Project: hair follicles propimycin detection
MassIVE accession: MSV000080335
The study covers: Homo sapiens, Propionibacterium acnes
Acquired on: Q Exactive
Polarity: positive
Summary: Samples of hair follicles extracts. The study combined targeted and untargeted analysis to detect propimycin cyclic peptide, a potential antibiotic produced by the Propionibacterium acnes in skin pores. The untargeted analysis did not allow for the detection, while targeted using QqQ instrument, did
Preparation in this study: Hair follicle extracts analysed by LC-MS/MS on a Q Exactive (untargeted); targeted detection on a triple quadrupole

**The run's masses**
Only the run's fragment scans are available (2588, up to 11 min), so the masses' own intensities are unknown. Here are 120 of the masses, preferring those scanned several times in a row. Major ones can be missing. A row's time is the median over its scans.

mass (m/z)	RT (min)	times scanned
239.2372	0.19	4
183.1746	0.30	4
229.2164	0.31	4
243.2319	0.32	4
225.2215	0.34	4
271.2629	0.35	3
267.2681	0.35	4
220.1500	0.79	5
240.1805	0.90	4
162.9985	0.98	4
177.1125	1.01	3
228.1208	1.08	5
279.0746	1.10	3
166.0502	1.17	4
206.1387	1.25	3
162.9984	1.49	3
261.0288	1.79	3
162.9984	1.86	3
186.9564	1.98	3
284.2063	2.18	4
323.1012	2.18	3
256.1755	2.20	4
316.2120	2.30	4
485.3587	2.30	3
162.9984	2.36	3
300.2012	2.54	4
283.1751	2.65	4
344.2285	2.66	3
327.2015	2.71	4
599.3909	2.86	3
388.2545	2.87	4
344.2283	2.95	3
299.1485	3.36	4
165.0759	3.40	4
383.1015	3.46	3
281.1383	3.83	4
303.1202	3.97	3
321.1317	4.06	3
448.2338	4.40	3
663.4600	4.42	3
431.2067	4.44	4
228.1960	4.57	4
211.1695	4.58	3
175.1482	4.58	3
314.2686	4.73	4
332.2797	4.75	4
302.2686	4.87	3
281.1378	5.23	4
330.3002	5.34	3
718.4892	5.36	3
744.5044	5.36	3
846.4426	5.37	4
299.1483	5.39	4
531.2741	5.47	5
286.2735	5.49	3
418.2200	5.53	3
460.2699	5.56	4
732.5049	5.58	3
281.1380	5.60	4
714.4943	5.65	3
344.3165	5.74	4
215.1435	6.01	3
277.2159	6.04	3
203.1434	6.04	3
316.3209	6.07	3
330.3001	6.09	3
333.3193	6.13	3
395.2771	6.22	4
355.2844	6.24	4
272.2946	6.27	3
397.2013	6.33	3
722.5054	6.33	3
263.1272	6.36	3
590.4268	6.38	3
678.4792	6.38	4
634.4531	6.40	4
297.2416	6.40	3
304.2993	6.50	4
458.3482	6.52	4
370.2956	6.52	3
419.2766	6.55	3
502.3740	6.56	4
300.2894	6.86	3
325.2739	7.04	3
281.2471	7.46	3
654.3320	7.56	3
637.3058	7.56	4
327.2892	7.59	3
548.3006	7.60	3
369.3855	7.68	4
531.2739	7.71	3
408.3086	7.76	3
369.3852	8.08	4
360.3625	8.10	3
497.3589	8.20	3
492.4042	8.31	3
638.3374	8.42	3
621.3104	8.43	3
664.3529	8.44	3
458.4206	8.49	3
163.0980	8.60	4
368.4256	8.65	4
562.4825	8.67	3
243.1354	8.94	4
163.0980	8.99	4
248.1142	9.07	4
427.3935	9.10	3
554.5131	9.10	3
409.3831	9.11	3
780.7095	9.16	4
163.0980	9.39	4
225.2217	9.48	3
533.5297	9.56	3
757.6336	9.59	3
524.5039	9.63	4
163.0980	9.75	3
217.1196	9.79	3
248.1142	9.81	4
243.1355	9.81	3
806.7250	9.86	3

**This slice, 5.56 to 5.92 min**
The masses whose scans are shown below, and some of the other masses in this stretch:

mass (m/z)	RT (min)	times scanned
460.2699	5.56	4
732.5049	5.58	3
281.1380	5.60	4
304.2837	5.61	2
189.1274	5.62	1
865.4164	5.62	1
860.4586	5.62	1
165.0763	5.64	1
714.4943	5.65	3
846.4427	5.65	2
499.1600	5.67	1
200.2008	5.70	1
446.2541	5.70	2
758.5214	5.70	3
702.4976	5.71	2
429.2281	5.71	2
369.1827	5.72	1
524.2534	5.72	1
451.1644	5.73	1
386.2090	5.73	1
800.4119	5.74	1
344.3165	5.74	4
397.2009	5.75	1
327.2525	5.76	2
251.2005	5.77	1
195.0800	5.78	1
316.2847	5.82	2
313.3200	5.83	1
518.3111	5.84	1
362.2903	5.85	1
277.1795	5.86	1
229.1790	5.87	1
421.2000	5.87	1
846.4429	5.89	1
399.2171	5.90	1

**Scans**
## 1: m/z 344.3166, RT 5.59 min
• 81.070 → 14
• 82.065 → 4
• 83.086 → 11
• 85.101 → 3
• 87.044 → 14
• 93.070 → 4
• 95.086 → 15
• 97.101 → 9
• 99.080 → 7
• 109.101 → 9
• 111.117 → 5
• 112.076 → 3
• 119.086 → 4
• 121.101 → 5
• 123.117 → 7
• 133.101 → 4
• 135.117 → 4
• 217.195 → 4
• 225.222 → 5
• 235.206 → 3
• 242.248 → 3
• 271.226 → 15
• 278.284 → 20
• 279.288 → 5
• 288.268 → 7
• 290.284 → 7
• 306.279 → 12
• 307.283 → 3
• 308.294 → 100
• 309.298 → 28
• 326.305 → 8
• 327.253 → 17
The ion is C20H42NO3+. Estimated probability 1.00.
Assigned peaks: m/z 326.305 C20H40NO2+ loss of H2O | m/z 308.294 C20H38NO+ loss of 2 H2O | m/z 290.284 C20H36N+ loss of 3 H2O | m/z 278.284 C19H36N+ | m/z 271.226 C16H31O3+ loss of C4H11N | m/z 225.222 C15H29O+ | m/z 111.117 C8H15+ | m/z 109.101 C8H13+ | m/z 99.080 C6H11O+ | m/z 97.101 C7H13+ | m/z 95.086 C7H11+ | m/z 93.070 C7H9+ | m/z 87.044 C4H7O2+ | m/z 83.086 C6H11+ | m/z 81.070 C6H9+

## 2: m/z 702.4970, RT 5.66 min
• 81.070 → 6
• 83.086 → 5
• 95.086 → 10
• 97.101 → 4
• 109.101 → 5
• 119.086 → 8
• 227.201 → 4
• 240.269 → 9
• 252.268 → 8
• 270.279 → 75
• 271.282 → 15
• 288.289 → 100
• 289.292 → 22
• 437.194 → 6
Small ions: 119.086 C9H11+, 109.101 C8H13+, 95.086 C7H11+, 81.070 C6H9+. Tentative formulas, best first: C41H68NO8+, score 0.09. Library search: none.

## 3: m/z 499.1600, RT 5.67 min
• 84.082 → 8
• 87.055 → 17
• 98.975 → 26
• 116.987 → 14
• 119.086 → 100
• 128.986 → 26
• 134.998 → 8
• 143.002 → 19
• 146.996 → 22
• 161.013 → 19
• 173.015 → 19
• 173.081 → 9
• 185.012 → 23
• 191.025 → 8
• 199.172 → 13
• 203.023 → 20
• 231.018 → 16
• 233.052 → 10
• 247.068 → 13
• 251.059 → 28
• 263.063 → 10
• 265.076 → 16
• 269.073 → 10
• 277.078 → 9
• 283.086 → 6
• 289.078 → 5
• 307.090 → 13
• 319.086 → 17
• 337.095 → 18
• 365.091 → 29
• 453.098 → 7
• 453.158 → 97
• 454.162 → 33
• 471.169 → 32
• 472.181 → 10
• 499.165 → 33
Likely metal adduct ion. Estimated probability 0.62.

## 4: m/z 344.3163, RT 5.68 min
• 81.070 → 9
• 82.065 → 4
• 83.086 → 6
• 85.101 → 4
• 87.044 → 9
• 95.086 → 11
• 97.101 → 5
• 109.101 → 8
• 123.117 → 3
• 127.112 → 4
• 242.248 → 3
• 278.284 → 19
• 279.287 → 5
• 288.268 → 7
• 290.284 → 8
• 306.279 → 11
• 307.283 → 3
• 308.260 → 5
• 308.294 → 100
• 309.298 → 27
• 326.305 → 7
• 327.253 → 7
The ion is C20H42NO3+. Estimated probability 1.00.
Assigned peaks: m/z 326.305 C20H40NO2+ loss of H2O | m/z 308.294 C20H38NO+ loss of 2 H2O | m/z 290.284 C20H36N+ loss of 3 H2O | m/z 278.284 C19H36N+ | m/z 127.112 C8H15O+ | m/z 109.101 C8H13+ | m/z 97.101 C7H13+ | m/z 95.086 C7H11+ | m/z 87.044 C4H7O2+ | m/z 83.086 C6H11+ | m/z 82.065 C5H8N+ | m/z 81.070 C6H9+

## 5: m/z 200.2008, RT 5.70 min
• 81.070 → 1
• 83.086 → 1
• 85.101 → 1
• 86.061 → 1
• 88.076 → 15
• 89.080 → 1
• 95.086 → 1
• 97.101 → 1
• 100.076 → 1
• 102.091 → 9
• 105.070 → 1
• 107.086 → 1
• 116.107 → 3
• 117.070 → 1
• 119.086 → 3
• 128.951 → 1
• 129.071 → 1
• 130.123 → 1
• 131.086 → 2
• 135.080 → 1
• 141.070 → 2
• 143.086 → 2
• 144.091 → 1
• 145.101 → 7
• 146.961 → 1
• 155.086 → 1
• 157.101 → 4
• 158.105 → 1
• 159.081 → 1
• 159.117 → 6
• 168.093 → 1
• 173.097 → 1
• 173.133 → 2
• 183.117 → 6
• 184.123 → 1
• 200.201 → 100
Ion C12H26NO+, likely [M+H]+ of C12H25NO; structure open.

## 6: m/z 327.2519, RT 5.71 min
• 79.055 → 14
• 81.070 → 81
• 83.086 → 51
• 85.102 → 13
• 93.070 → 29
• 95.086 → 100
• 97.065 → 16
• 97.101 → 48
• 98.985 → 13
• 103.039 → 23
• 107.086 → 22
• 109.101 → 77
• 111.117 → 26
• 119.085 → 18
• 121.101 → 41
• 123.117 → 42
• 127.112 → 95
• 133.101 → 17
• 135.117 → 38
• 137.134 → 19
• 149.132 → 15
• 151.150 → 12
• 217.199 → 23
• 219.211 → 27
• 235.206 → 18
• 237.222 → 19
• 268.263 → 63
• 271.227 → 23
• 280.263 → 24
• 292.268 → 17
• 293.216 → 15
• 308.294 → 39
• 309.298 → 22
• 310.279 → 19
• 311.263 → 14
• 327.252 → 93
Best ion formula, uncertain: C19H35O4+. Estimated probability 0.57.
Assigned peaks: m/z 327.252 precursor | m/z 271.227 C16H31O3+ loss of C3H4O | m/z 237.222 C16H29O+ loss of C3H6O3 | m/z 235.206 C16H27O+ loss of C3H8O3 | m/z 219.211 C16H27+ | m/z 149.132 C11H17+ | m/z 133.101 C10H13+ | m/z 127.112 C8H15O+ | m/z 119.085 C9H11+ | m/z 111.117 C8H15+ | m/z 109.101 C8H13+ | m/z 107.086 C8H11+ | m/z 103.039 C4H7O3+ | m/z 97.101 C7H13+ | m/z 97.065 C6H9O+ | m/z 95.086 C7H11+ | m/z 93.070 C7H9+ | m/z 85.102 C6H13+ | m/z 83.086 C6H11+ | m/z 81.070 C6H9+ | m/z 79.055 C6H7+

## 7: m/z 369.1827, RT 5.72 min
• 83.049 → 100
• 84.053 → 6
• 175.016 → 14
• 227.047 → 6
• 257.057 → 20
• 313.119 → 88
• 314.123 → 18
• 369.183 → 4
Best ion formula, uncertain: C19H30O5P+. Estimated probability 0.67.
Assigned peaks: m/z 369.183 precursor | m/z 313.119 C15H22O5P+ loss of C4H8 | m/z 257.057 C11H14O5P+ | m/z 227.047 C10H12O4P+ | m/z 175.016 C6H8O4P+ | m/z 83.049 C5H7O+
Chance of each structure for C19H29O5P [M+H]+: CC(C)(C)c1ccc(OP2(=O)OCC3(COC3)CO2)c(C(C)(C)C)c1 (in silico) (14%) | not listed (86%)

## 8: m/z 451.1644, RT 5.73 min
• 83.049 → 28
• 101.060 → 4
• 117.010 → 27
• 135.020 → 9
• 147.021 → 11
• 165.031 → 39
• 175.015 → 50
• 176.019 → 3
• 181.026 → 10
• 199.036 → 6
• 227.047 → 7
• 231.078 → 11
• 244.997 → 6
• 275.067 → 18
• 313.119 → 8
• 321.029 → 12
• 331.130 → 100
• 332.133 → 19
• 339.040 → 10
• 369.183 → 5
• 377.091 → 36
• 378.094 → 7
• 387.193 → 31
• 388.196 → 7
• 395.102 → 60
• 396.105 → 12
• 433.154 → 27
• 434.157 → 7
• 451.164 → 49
Best ion formula, uncertain: C19H33O8P2+. Estimated probability 0.61.
Assigned peaks: m/z 451.164 precursor | m/z 433.154 C19H31O7P2+ loss of H2O | m/z 395.102 C15H25O8P2+ loss of C4H8 | m/z 377.091 C15H23O7P2+ loss of C4H10O | m/z 369.183 C19H30O5P+ loss of H3O3P | m/z 339.040 C11H17O8P2+ | m/z 321.029 C11H15O7P2+ | m/z 313.119 C15H22O5P+ | m/z 244.997 C5H11O7P2+ | m/z 231.078 C10H16O4P+ | m/z 227.047 C10H12O4P+ | m/z 181.026 C5H10O5P+ | m/z 175.015 C6H8O4P+ | m/z 165.031 C5H10O4P+ | m/z 147.021 C5H8O3P+ | m/z 135.020 C4H8O3P+ | m/z 101.060 C5H9O2+ | m/z 83.049 C5H7O+

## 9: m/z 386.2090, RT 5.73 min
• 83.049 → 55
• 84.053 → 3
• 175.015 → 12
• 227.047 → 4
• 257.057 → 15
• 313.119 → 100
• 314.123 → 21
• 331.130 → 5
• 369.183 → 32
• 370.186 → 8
Best ion formula, uncertain: C19H33NO5P+. Estimated probability 0.64.
Assigned peaks: m/z 369.183 C19H30O5P+ loss of NH3 | m/z 313.119 C15H22O5P+ loss of C4H11N | m/z 257.057 C11H14O5P+ | m/z 175.015 C6H8O4P+ | m/z 83.049 C5H7O+

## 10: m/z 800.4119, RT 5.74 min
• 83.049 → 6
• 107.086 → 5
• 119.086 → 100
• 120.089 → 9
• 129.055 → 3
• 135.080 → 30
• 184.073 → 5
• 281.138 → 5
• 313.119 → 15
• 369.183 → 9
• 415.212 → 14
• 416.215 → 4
Small ions: 135.080 C9H11O+, 119.086 C9H11+, 107.086 C8H11+, 83.049 C5H7O+. No confident formula. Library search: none.

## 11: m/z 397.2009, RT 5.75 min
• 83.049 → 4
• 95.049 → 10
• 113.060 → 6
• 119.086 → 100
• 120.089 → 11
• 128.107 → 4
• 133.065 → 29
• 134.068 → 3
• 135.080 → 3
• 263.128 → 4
The ion is C24H29O5+. Estimated probability 0.96.
Assigned peaks: m/z 133.065 C9H9O+ | m/z 119.086 C9H11+ | m/z 113.060 C6H9O2+ | m/z 95.049 C6H7O+
Chance of each structure for C24H30O6 [M+H-H2O]+: Dimethyldibenzylidene sorbitol, Cc1ccc(C2OC3COC(c4ccc(C)c(C)c4)OC3C(C(O)CO)O2)cc1C (21%) | Cc1ccc(C)c(C2OC3COC(c4cc(C)ccc4C)OC3C(C(O)CO)O2)c1 (7%) | not listed (72%)

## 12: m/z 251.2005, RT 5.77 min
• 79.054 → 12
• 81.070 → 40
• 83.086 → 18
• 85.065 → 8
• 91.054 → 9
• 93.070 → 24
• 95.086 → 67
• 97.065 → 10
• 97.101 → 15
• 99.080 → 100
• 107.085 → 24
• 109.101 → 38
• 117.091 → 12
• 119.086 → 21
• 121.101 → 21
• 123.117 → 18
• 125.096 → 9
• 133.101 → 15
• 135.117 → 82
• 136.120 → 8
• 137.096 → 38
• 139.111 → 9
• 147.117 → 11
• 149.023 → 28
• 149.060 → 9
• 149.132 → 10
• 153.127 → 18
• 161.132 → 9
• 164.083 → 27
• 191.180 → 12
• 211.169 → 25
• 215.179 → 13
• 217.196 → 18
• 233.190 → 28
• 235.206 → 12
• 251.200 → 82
The ion is C16H27O2+. Estimated probability 1.00.
Assigned peaks: m/z 251.200 precursor | m/z 233.190 C16H25O+ loss of H2O | m/z 215.179 C16H23+ loss of 2 H2O | m/z 211.169 C13H23O2+ loss of C3H4 | m/z 191.180 C14H23+ loss of C2H4O2 | m/z 161.132 C12H17+ loss of C4H10O2 | m/z 153.127 C10H17O+ loss of C6H10O | m/z 149.132 C11H17+ | m/z 147.117 C11H15+ | m/z 139.111 C9H15O+ | m/z 137.096 C9H13O+ | m/z 133.101 C10H13+ | m/z 125.096 C8H13O+ | m/z 119.086 C9H11+ | m/z 117.091 C6H13O2+ | m/z 109.101 C8H13+ | m/z 107.085 C8H11+ | m/z 99.080 C6H11O+ | m/z 97.101 C7H13+ | m/z 97.065 C6H9O+ | m/z 95.086 C7H11+ | m/z 93.070 C7H9+ | m/z 91.054 C7H7+ | m/z 85.065 C5H9O+ | m/z 83.086 C6H11+ | m/z 81.070 C6H9+ | m/z 79.054 C6H7+

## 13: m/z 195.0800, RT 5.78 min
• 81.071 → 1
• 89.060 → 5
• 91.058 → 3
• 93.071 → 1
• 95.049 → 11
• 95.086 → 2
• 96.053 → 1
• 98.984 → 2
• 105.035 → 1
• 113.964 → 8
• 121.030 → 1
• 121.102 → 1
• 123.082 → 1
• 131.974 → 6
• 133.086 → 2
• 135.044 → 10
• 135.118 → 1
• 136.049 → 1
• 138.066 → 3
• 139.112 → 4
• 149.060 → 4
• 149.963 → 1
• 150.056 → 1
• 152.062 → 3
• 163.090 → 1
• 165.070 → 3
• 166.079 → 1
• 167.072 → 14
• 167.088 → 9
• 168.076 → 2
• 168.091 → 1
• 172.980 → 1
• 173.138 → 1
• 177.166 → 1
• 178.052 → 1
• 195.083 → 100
Losses from the precursor: CH2O to 165.070. Small ions: 133.086 C6H13O3+, 95.049 C6H7O+, 93.071 C7H9+, 89.060 C4H9O2+. Often a marker: 89.060 (polyethylene glycol unit); isomers are possible. No confident formula. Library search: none.

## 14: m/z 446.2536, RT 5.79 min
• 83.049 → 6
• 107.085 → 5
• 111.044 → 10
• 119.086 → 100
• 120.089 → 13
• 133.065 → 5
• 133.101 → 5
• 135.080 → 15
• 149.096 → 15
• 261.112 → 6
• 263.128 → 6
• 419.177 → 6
Ion C25H36NO6+, likely [M+NH4]+ of C25H32O6; structure open. Estimated probability 0.86.
Assigned peaks: m/z 263.128 C15H19O4+ | m/z 261.112 C15H17O4+ | m/z 149.096 C10H13O+ | m/z 135.080 C9H11O+ | m/z 133.101 C10H13+ | m/z 133.065 C9H9O+ | m/z 119.086 C9H11+ | m/z 111.044 C6H7O2+ | m/z 107.085 C8H11+ | m/z 83.049 C5H7O+
Chance of each structure for C25H32O6 [M+NH4]+: Cc1ccc(C2OC(C(O)CO)C3OC(c4ccc(C)c(C)c4)OC(C)C3O2)cc1C (13%) | Cc1ccc(C2OC3COC(c4ccc(C(C)C)cc4)OC3C(C(O)CO)O2)cc1C (9%) | Cc1ccc(C2OCC3OC(c4ccc(C(C)C)cc4)OC(C(O)CO)C3O2)cc1C (5%) | not listed (73%)

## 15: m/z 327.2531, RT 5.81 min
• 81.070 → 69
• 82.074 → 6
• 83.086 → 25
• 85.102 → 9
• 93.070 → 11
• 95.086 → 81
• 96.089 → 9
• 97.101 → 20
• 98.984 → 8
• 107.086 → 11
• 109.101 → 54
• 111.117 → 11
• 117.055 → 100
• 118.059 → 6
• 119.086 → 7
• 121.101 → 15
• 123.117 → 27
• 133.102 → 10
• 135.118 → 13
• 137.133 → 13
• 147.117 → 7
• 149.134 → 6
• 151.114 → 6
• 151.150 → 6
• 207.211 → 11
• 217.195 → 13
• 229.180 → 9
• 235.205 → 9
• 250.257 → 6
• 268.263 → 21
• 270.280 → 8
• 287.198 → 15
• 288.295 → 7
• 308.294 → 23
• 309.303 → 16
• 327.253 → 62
The ion is C19H35O4+. Estimated probability 0.98.
Assigned peaks: m/z 327.253 precursor | m/z 235.205 C16H27O+ loss of C3H8O3 | m/z 229.180 C13H25O3+ loss of C6H10O | m/z 217.195 C16H25+ | m/z 207.211 C15H27+ | m/z 147.117 C11H15+ | m/z 137.133 C10H17+ | m/z 133.102 C10H13+ | m/z 119.086 C9H11+ | m/z 117.055 C5H9O3+ | m/z 111.117 C8H15+ | m/z 109.101 C8H13+ | m/z 107.086 C8H11+ | m/z 97.101 C7H13+ | m/z 95.086 C7H11+ | m/z 93.070 C7H9+ | m/z 85.102 C6H13+ | m/z 83.086 C6H11+ | m/z 81.070 C6H9+

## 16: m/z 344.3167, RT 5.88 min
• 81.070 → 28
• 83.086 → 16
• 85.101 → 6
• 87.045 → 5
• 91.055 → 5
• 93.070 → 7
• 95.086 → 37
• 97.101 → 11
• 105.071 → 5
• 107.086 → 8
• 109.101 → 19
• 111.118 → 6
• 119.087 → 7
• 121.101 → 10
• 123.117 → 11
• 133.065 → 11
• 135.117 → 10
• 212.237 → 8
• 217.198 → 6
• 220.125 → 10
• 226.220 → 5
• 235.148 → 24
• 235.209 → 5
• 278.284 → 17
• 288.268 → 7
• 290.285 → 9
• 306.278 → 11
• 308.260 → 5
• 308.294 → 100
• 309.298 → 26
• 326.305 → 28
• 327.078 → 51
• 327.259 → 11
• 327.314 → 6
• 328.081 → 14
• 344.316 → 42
The ion is C20H42NO3+. Estimated probability 0.93.
Assigned peaks: m/z 344.316 precursor | m/z 326.305 C20H40NO2+ loss of H2O | m/z 308.294 C20H38NO+ loss of 2 H2O | m/z 290.285 C20H36N+ loss of 3 H2O | m/z 278.284 C19H36N+ | m/z 212.237 C14H30N+ | m/z 109.101 C8H13+ | m/z 107.086 C8H11+ | m/z 97.101 C7H13+ | m/z 95.086 C7H11+ | m/z 93.070 C7H9+ | m/z 87.045 C4H7O2+ | m/z 85.101 C6H13+ | m/z 83.086 C6H11+ | m/z 81.070 C6H9+

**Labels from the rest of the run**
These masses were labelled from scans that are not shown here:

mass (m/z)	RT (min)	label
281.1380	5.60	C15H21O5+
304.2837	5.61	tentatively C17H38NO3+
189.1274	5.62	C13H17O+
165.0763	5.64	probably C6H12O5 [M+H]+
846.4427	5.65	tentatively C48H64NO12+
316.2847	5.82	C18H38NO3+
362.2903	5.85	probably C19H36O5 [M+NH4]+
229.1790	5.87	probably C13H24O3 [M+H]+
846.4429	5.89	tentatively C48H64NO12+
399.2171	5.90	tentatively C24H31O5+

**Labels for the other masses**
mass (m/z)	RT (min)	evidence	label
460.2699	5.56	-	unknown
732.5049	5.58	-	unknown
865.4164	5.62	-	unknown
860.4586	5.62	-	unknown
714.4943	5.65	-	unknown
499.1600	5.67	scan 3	probably a metal adduct ion
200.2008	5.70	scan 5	probably C12H25NO [M+H]+
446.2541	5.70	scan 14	probably C25H32O6 [M+NH4]+
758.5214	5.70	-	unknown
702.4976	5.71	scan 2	unknown
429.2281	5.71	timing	probably [M+H]+ of the molecule that gives 446.2541 (C25H32O6)
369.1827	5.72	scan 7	tentatively C19H30O5P+
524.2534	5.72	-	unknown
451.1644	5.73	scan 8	tentatively C19H33O8P2+
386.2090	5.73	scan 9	tentatively C19H33NO5P+
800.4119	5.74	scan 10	unknown
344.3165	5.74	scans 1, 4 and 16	C20H42NO3+
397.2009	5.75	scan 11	C24H29O5+
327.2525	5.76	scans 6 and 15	tentatively C19H35O4+
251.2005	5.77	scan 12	C16H27O2+
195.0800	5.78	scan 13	unknown
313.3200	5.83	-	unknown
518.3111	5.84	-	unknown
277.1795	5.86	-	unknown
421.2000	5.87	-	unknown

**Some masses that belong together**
- At 5.70 min, 2 masses probably come from one molecule, C25H32O6: 446.2541 [M+NH4]+ and 429.2281 [M+H]+.